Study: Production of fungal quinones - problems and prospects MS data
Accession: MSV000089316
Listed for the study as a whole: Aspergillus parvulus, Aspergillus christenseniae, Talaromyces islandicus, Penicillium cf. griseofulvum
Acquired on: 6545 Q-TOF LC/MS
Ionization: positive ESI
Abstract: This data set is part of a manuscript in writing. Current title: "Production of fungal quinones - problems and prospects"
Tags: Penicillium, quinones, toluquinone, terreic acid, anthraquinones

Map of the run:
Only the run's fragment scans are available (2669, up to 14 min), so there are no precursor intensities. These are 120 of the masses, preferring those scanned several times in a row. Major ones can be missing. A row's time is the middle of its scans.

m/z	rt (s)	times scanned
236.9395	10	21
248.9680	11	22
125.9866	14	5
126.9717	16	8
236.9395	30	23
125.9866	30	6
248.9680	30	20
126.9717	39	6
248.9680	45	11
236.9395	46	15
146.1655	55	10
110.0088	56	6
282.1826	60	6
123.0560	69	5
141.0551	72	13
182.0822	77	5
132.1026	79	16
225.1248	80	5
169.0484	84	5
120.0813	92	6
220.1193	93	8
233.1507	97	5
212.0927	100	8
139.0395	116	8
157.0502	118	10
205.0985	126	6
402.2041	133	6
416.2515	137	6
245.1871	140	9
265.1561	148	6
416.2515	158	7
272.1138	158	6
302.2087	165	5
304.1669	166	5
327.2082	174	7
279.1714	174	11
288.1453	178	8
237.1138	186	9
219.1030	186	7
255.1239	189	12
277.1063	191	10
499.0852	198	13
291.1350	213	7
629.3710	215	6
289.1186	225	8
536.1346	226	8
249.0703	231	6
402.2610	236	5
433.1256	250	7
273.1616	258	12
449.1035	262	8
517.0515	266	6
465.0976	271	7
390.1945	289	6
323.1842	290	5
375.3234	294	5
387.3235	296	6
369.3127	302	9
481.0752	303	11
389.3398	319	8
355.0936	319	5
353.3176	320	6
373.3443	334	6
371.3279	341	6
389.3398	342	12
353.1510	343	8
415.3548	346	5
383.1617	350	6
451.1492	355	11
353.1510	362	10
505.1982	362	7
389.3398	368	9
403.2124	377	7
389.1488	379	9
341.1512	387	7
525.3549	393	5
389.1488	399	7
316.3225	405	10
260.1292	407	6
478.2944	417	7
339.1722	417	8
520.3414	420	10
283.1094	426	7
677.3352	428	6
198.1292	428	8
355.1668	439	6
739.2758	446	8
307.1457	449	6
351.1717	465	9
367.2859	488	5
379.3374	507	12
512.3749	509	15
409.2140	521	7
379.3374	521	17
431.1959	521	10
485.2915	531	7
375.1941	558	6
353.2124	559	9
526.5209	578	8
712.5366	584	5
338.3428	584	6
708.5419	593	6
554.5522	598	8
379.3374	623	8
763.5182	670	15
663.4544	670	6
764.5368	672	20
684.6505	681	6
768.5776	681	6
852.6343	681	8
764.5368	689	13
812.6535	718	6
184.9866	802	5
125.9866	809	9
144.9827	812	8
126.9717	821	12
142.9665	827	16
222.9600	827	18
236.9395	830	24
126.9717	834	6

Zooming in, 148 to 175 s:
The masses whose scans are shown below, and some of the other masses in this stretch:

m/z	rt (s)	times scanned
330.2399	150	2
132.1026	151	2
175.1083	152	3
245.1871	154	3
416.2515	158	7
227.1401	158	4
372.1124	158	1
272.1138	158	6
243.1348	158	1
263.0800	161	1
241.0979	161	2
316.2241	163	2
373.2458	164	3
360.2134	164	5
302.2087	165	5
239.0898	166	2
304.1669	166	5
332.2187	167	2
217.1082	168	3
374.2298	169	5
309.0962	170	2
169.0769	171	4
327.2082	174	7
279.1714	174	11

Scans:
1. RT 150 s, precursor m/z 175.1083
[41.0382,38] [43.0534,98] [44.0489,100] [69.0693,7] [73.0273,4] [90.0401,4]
C7H15N2O3+; most likely C7H14N2O3 as [M+H]+. No structure assigned. Class: Carboxylic acids and derivatives.
Fragment ions: 73.0273 = C3H5O2+ | 69.0693 = C5H9+ | 44.0489 = C2H6N+ | 43.0534 = C3H7+ | 41.0382 = C3H5+
Possible structures for C7H14N2O3 [M+H]+ (probability): 0.12 CC(C)CC(NC(N)=O)C(=O)O | 0.06 carbamoyl (2S)-2-amino-4-methylpentanoate, CC(C)CC(N)C(=O)OC(N)=O | 0.82 not listed

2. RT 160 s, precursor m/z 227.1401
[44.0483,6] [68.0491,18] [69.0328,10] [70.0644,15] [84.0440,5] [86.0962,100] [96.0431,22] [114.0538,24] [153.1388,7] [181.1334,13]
C11H19N2O3+; most likely C11H18N2O3 as [M+H]+. No structure assigned. Class: Carboxylic acids and derivatives.
Fragment ions: 181.1334 = C10H17N2O+ (CH2O2 lost) | 153.1388 = C9H17N2+ (C2H2O3 lost) | 114.0538 = C5H8NO2+ | 96.0431 = C5H6NO+ | 86.0962 = C5H12N+ | 84.0440 = C4H6NO+ | 70.0644 = C4H8N+ | 69.0328 = C4H5O+ | 68.0491 = C4H6N+ | 44.0483 = C2H6N+
Possible structures for C11H18N2O3 [M+H]+ (probability): 0.06 CC(C)CC1NC(=O)C2C(O)CCN2C1=O | 0.06 CCC(C)C1NC(=O)C2C(O)CCN2C1=O | 0.05 CC(C)CC1N=C(O)C2CCC(O)N2C1=O | 0.04 Staphyloamide A, CCC(C)C1NC(=O)C2(O)CCCN2C1=O | 0.79 not listed

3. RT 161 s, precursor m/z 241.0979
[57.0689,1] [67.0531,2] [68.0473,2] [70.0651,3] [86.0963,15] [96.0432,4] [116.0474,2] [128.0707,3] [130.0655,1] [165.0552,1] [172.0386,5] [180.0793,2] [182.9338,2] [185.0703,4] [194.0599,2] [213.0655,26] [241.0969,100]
Ion formula probably C14H13N2O2+.
Fragment ions: 241.0969 = precursor | 213.0655 = C12H9N2O2+ (C2H4 lost) | 194.0599 = C13H8NO+ (CH5NO lost) | 185.0703 = C11H9N2O+ (C3H4O lost) | 180.0793 = C13H10N+ (CH3NO2 lost) | 172.0386 = C10H6NO2+ (C4H7N lost) | 130.0655 = C9H8N+ | 96.0432 = C5H6NO+ | 70.0651 = C4H8N+ | 67.0531 = C5H7+

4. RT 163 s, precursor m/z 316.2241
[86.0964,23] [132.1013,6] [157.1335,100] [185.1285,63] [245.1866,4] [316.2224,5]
C15H30N3O4+; most likely C15H29N3O4 as [M+H]+. No structure assigned.
Fragment ions: 316.2224 = precursor | 245.1866 = C12H25N2O3+ (C3H5NO lost) | 185.1285 = C9H17N2O2+ | 157.1335 = C8H17N2O+ | 132.1013 = C6H14NO2+ | 86.0964 = C5H12N+
Possible structures for C15H29N3O4 [M+H]+ (probability): 0.08 Ala-Ile-Ile, CCC(C)C(NC(=O)C(NC(=O)C(C)N)C(C)CC)C(=O)O | 0.06 Ala-Ile-Leu, CCC(C)C(NC(=O)C(C)N)C(=O)NC(CC(C)C)C(=O)O | 0.05 Ala-Leu-Ile, CCC(C)C(NC(=O)C(CC(C)C)NC(=O)C(C)N)C(=O)O | 0.03 Ala-Leu-Leu, CC(C)CC(NC(=O)C(CC(C)C)NC(=O)C(C)N)C(=O)O | 0.78 not listed

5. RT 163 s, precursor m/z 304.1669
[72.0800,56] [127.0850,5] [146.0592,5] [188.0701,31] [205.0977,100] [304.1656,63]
Formula C16H21N3O3, ion [M+H]+. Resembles Val-trp (CC(C)C(N)C(=O)NC(Cc1c[nH]c2ccccc12)C(=O)O) but not peak for peak; possibly an isomer. Belongs to Organic acids and derivatives > Carboxylic acids and derivatives.
Fragment ions: 304.1656 = precursor | 205.0977 = C11H13N2O2+ (C5H9NO lost) | 188.0701 = C11H10NO2+ | 146.0592 = C9H8NO+ | 72.0800 = C4H10N+

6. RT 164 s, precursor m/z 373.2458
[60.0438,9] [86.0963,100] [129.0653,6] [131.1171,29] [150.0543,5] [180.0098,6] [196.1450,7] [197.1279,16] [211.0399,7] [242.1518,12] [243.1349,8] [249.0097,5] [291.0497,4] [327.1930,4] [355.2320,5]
Ion formula probably C17H33N4O5+. Another ion of the same compound would help confirm this.
Fragment ions: 355.2320 = C17H31N4O4+ (H2O lost) | 327.1930 = C16H27N2O5+ (CH6N2 lost) | 243.1349 = C11H19N2O4+ | 197.1279 = C10H17N2O2+ | 196.1450 = C10H18N3O+ | 150.0543 = C8H8NO2+ | 131.1171 = C6H15N2O+ | 129.0653 = C5H9N2O2+ | 86.0963 = C5H12N+ | 60.0438 = C2H6NO+

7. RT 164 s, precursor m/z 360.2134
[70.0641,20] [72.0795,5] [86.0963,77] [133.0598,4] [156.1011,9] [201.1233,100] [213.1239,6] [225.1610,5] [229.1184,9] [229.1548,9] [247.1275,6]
C16H30N3O6+; most likely C16H29N3O6 as [M+H]+. No structure assigned.
Fragment ions: 247.1275 = C10H19N2O5+ | 229.1548 = C11H21N2O3+ | 229.1184 = C10H17N2O4+ | 213.1239 = C10H17N2O3+ | 201.1233 = C9H17N2O3+ | 156.1011 = C8H14NO2+ | 133.0598 = C4H9N2O3+ | 86.0963 = C5H12N+ | 72.0795 = C4H10N+ | 70.0641 = C4H8N+
Possible structures for C16H29N3O6 [M+H]+ (probability): 0.13 Ile-Asp-Ile, CCC(C)C(N)C(=O)NC(CC(=O)O)C(=O)NC(C(=O)O)C(C)CC | 0.08 Leu-Asp-Ile, CCC(C)C(NC(=O)C(CC(=O)O)NC(=O)C(N)CC(C)C)C(=O)O | 0.06 Ile-Asp-Leu, CCC(C)C(N)C(=O)NC(CC(=O)O)C(=O)NC(CC(C)C)C(=O)O | 0.06 Leu-Asp-Leu, CC(C)CC(N)C(=O)NC(CC(=O)O)C(=O)NC(CC(C)C)C(=O)O | 0.67 not listed

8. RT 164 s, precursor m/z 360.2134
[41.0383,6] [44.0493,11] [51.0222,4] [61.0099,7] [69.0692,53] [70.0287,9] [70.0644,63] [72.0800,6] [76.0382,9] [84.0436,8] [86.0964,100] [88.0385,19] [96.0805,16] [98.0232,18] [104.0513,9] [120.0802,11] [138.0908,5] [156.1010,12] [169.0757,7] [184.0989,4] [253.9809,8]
C16H30N3O6+; most likely C16H29N3O6 as [M+H]+. No structure assigned. A better scan would help confirm this.
Fragment ions: 169.0757 = C11H9N2+ | 156.1010 = C8H14NO2+ | 138.0908 = C8H12NO+ | 120.0802 = C8H10N+ | 98.0232 = C4H4NO2+ | 96.0805 = C6H10N+ | 88.0385 = C3H6NO2+ | 86.0964 = C5H12N+ | 84.0436 = C4H6NO+ | 76.0382 = C2H6NO2+ | 72.0800 = C4H10N+ | 70.0644 = C4H8N+ | 70.0287 = C3H4NO+ | 69.0692 = C5H9+ | 51.0222 = C4H3+ | 44.0493 = C2H6N+ | 41.0383 = C3H5+
Possible structures for C16H29N3O6 [M+H]+ (probability): 0.11 Ile-Asp-Ile, CCC(C)C(N)C(=O)NC(CC(=O)O)C(=O)NC(C(=O)O)C(C)CC | 0.07 Leu-Asp-Ile, CCC(C)C(NC(=O)C(CC(=O)O)NC(=O)C(N)CC(C)C)C(=O)O | 0.06 Ile-Asp-Leu, CCC(C)C(N)C(=O)NC(CC(=O)O)C(=O)NC(CC(C)C)C(=O)O | 0.05 Leu-Asp-Leu, CC(C)CC(N)C(=O)NC(CC(=O)O)C(=O)NC(CC(C)C)C(=O)O | 0.71 not listed

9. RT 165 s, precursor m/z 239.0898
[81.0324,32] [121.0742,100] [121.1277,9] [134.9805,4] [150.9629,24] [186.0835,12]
Ion formula probably C10H16NaO5+. A better scan would help confirm this. Some main peaks are unassigned, so the spectrum may be mixed.

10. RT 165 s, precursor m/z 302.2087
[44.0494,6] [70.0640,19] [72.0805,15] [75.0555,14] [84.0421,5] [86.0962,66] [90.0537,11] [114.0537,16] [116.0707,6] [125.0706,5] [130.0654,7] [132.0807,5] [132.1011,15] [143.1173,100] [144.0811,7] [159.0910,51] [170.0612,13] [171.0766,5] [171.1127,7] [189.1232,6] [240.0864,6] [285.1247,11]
C14H28N3O4+; most likely C14H27N3O4 as [M+H]+. No structure assigned.
Fragment ions: 189.1232 = C8H17N2O3+ | 171.1127 = C8H15N2O2+ | 171.0766 = C7H11N2O3+ | 159.0910 = C10H11N2+ | 144.0811 = C10H10N+ | 143.1173 = C7H15N2O+ | 132.1011 = C6H14NO2+ | 132.0807 = C9H10N+ | 130.0654 = C9H8N+ | 125.0706 = C6H9N2O+ | 116.0707 = C5H10NO2+ | 114.0537 = C5H8NO2+ | 90.0537 = C3H8NO2+ | 86.0962 = C5H12N+ | 75.0555 = C2H7N2O+ | 72.0805 = C4H10N+ | 70.0640 = C4H8N+ | 44.0494 = C2H6N+
Possible structures for C14H27N3O4 [M+H]+ (probability): 0.13 CC(C)CC(N)C(=O)NCC(=O)NC(CC(C)C)C(=O)O | 0.08 Leu-Gly-Ile, CCC(C)C(NC(=O)CNC(=O)C(N)CC(C)C)C(=O)O | 0.07 Ile-Gly-Leu, CCC(C)C(N)C(=O)NCC(=O)NC(CC(C)C)C(=O)O | 0.05 Ile-Gly-Ile, CCC(C)C(N)C(=O)NCC(=O)NC(C(=O)O)C(C)CC | 0.67 not listed

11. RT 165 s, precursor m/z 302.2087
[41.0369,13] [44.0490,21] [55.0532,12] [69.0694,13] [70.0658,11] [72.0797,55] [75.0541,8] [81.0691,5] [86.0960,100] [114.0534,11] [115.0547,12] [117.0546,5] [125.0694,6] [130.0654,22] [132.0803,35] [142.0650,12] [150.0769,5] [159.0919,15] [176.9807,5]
C14H28N3O4+; most likely C14H27N3O4 as [M+H]+. No structure assigned. A better scan would help confirm this.
Fragment ions: 159.0919 = C10H11N2+ | 150.0769 = C5H12NO4+ | 142.0650 = C10H8N+ | 132.0803 = C9H10N+ | 130.0654 = C9H8N+ | 117.0546 = C5H9O3+ | 115.0547 = C9H7+ | 86.0960 = C5H12N+ | 81.0691 = C6H9+ | 75.0541 = C2H7N2O+ | 72.0797 = C4H10N+ | 70.0658 = C4H8N+ | 69.0694 = C5H9+ | 55.0532 = C4H7+ | 44.0490 = C2H6N+
Possible structures for C14H27N3O4 [M+H]+ (probability): 0.13 Gly-Ile-Ile, CCC(C)C(NC(=O)C(NC(=O)CN)C(C)CC)C(=O)O | 0.87 not listed

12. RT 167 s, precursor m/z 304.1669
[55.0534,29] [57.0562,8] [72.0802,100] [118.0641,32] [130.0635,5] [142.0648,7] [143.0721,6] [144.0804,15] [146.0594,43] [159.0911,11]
Likely Val-trp, CC(C)C(N)C(=O)NC(Cc1c[nH]c2ccccc12)C(=O)O or a close isomer (C16H21N3O3, [M+H]+). Class: Carboxylic acids and derivatives.
Fragment ions: 159.0911 = C10H11N2+ | 146.0594 = C9H8NO+ | 144.0804 = C10H10N+ | 142.0648 = C10H8N+ | 118.0641 = C8H8N+ | 72.0802 = C4H10N+ | 55.0534 = C4H7+

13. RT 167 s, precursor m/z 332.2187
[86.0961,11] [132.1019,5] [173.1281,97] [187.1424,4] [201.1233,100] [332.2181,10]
C15H30N3O5+; most likely C15H29N3O5 as [M+H]+. No structure assigned.
Fragment ions: 332.2181 = precursor | 201.1233 = C9H17N2O3+ | 187.1424 = C9H19N2O2+ | 173.1281 = C8H17N2O2+ | 132.1019 = C6H14NO2+ | 86.0961 = C5H12N+
Possible structures for C15H29N3O5 [M+H]+ (probability): 0.14 Ser-Leu-Leu, CC(C)CC(NC(=O)C(CC(C)C)NC(=O)C(N)CO)C(=O)O | 0.06 Ser-Ile-Leu, CCC(C)C(NC(=O)C(N)CO)C(=O)NC(CC(C)C)C(=O)O | 0.05 Ser-Leu-Ile, CCC(C)C(NC(=O)C(CC(C)C)NC(=O)C(N)CO)C(=O)O | 0.04 Ser-Ile-Ile, CCC(C)C(NC(=O)C(NC(=O)C(N)CO)C(C)CC)C(=O)O | 0.71 not listed

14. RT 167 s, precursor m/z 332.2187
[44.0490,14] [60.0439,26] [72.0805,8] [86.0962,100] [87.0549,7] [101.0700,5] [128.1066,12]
Ion formula probably C15H30N3O5+. A better scan would help confirm this.
Fragment ions: 128.1066 = C7H14NO+ | 101.0700 = C4H9N2O+ | 87.0549 = C3H7N2O+ | 86.0962 = C5H12N+ | 72.0805 = C4H10N+ | 60.0439 = C2H6NO+ | 44.0490 = C2H6N+
Possible structures for C15H29N3O5 [M+H]+ (probability): 0.10 Ser-Leu-Leu, CC(C)CC(NC(=O)C(CC(C)C)NC(=O)C(N)CO)C(=O)O | 0.04 Ser-Ile-Leu, CCC(C)C(NC(=O)C(N)CO)C(=O)NC(CC(C)C)C(=O)O | 0.04 Ser-Leu-Ile, CCC(C)C(NC(=O)C(CC(C)C)NC(=O)C(N)CO)C(=O)O | 0.03 Ser-Ile-Ile, CCC(C)C(NC(=O)C(NC(=O)C(N)CO)C(C)CC)C(=O)O | 0.79 not listed

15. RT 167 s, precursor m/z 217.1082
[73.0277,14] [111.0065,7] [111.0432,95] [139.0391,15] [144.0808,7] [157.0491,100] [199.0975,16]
Ion formula probably C10H17O5+.
Fragment ions: 199.0975 = C10H15O4+ (H2O lost) | 157.0491 = C7H9O4+ (C3H8O lost) | 139.0391 = C7H7O3+ | 111.0432 = C6H7O2+ | 111.0065 = C5H3O3+ | 73.0277 = C3H5O2+

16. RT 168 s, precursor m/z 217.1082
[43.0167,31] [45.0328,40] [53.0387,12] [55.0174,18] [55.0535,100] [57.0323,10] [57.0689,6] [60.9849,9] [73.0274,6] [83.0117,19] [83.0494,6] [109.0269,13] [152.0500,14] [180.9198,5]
C10H17O5+; most likely C10H16O5 as [M+H]+. No structure assigned. A better scan would help confirm this.
Fragment ions: 83.0494 = C5H7O+ | 83.0117 = C4H3O2+ | 73.0274 = C3H5O2+ | 57.0689 = C4H9+ | 57.0323 = C3H5O+ | 55.0535 = C4H7+ | 55.0174 = C3H3O+ | 53.0387 = C4H5+ | 45.0328 = C2H5O+ | 43.0167 = C2H3O+
Possible structures for C10H16O5 [M+H]+ (probability): 0.14 CC(C)C(=O)OC1COC2C(O)COC12 | 0.86 not listed

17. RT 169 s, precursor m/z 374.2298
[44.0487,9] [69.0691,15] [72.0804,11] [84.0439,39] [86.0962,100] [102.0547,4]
Tentatively Leu-Glu-Ile, CCC(C)C(NC(=O)C(CCC(=O)O)NC(=O)C(N)CC(C)C)C(=O)O or a related isomer (C17H31N3O6, [M+H]+).
Fragment ions: 102.0547 = C4H8NO2+ | 86.0962 = C5H12N+ | 84.0439 = C4H6NO+ | 72.0804 = C4H10N+ | 69.0691 = C5H9+ | 44.0487 = C2H6N+

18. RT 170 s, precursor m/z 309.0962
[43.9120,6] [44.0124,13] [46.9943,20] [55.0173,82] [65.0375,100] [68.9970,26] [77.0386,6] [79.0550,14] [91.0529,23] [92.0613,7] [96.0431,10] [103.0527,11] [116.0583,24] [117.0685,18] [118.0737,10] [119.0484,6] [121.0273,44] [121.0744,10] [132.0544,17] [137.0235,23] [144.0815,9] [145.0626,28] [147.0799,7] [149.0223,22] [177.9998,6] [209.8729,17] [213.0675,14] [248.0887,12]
Ion formula probably C13H18NaO7+. A better scan would help confirm this.
Fragment ions: 149.0223 = C8H5O3+ | 147.0799 = C10H11O+ | 145.0626 = C8H10NaO+ | 137.0235 = C7H5O3+ | 121.0273 = C7H5O2+ | 119.0484 = C8H7O+ | 117.0685 = C9H9+ | 91.0529 = C7H7+ | 79.0550 = C6H7+ | 77.0386 = C6H5+ | 68.9970 = C3HO2+ | 65.0375 = C5H5+ | 55.0173 = C3H3O+

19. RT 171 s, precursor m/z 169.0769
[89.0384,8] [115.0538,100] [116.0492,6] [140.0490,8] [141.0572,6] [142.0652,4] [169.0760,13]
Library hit: Norharman; C11H8N2; [M+H]+; c1ccc2c(c1)[nH]c1cnccc12. Class: Organoheterocyclic compounds / Indoles and derivatives.
Fragment ions: 169.0760 = precursor | 142.0652 = C10H8N+ (HCN lost) | 140.0490 = C10H6N+ (CH3N lost) | 116.0492 = C8H6N+ (C3H3N lost) | 115.0538 = C9H7+ (C2H2N2 lost) | 89.0384 = C7H5+ (C4H4N2 lost)

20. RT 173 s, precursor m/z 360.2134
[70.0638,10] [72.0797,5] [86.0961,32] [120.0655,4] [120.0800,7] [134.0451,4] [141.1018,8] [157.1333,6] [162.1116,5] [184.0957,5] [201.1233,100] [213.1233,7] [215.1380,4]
C16H30N3O6+; most likely C16H29N3O6 as [M+H]+. No structure assigned.
Fragment ions: 215.1380 = C10H19N2O3+ | 213.1233 = C10H17N2O3+ | 201.1233 = C9H17N2O3+ | 184.0957 = C9H14NO3+ | 162.1116 = C7H16NO3+ | 157.1333 = C8H17N2O+ | 141.1018 = C7H13N2O+ | 134.0451 = C4H8NO4+ | 120.0800 = C8H10N+ | 120.0655 = C4H10NO3+ | 86.0961 = C5H12N+ | 72.0797 = C4H10N+ | 70.0638 = C4H8N+

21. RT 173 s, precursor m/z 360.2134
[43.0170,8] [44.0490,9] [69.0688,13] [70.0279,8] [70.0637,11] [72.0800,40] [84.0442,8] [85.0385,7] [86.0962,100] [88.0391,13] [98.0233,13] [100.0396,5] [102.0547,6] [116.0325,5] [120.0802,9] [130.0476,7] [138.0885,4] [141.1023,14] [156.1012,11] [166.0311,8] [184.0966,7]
C16H30N3O6+; most likely C16H29N3O6 as [M+H]+. No structure assigned. A better scan would help confirm this.
Fragment ions: 184.0966 = C9H14NO3+ | 156.1012 = C8H14NO2+ | 141.1023 = C7H13N2O+ | 120.0802 = C8H10N+ | 102.0547 = C4H8NO2+ | 100.0396 = C4H6NO2+ | 98.0233 = C4H4NO2+ | 88.0391 = C3H6NO2+ | 86.0962 = C5H12N+ | 85.0385 = C3H5N2O+ | 84.0442 = C4H6NO+ | 72.0800 = C4H10N+ | 70.0279 = C3H4NO+ | 69.0688 = C5H9+ | 44.0490 = C2H6N+ | 43.0170 = C2H3O+

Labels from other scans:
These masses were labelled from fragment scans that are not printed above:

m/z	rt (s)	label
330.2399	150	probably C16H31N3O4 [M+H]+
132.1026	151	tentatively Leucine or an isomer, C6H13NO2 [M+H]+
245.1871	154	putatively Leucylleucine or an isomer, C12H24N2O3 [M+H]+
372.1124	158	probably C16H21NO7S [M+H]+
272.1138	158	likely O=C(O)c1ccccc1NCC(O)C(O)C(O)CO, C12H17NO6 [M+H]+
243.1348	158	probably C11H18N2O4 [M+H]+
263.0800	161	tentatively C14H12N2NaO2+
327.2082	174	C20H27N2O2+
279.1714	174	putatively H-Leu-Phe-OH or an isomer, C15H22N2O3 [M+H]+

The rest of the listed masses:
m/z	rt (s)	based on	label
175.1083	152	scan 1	probably C7H14N2O3 [M+H]+
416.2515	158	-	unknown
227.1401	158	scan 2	probably C11H18N2O3 [M+H]+
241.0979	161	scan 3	tentatively C14H13N2O2+
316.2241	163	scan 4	probably C15H29N3O4 [M+H]+
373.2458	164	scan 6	tentatively C17H33N4O5+
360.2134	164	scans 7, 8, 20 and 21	probably C16H29N3O6 [M+H]+
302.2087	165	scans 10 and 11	probably C14H27N3O4 [M+H]+
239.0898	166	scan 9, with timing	probably [M+Na]+ of the molecule that gives 217.1082 (C10H16O5)
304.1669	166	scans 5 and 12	likely Val-trp or an isomer, C16H21N3O3 [M+H]+
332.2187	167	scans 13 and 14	probably C15H29N3O5 [M+H]+
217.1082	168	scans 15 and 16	probably C10H16O5 [M+H]+
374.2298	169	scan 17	tentatively Leu-Glu-Ile or an isomer, C17H31N3O6 [M+H]+
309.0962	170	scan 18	tentatively C13H18NaO7+
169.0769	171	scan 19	putatively Norharman, C11H8N2 [M+H]+

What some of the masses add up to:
- At 168 s, 2 masses probably come from one molecule, C10H16O5: 217.1082 [M+H]+ and 239.0898 [M+Na]+.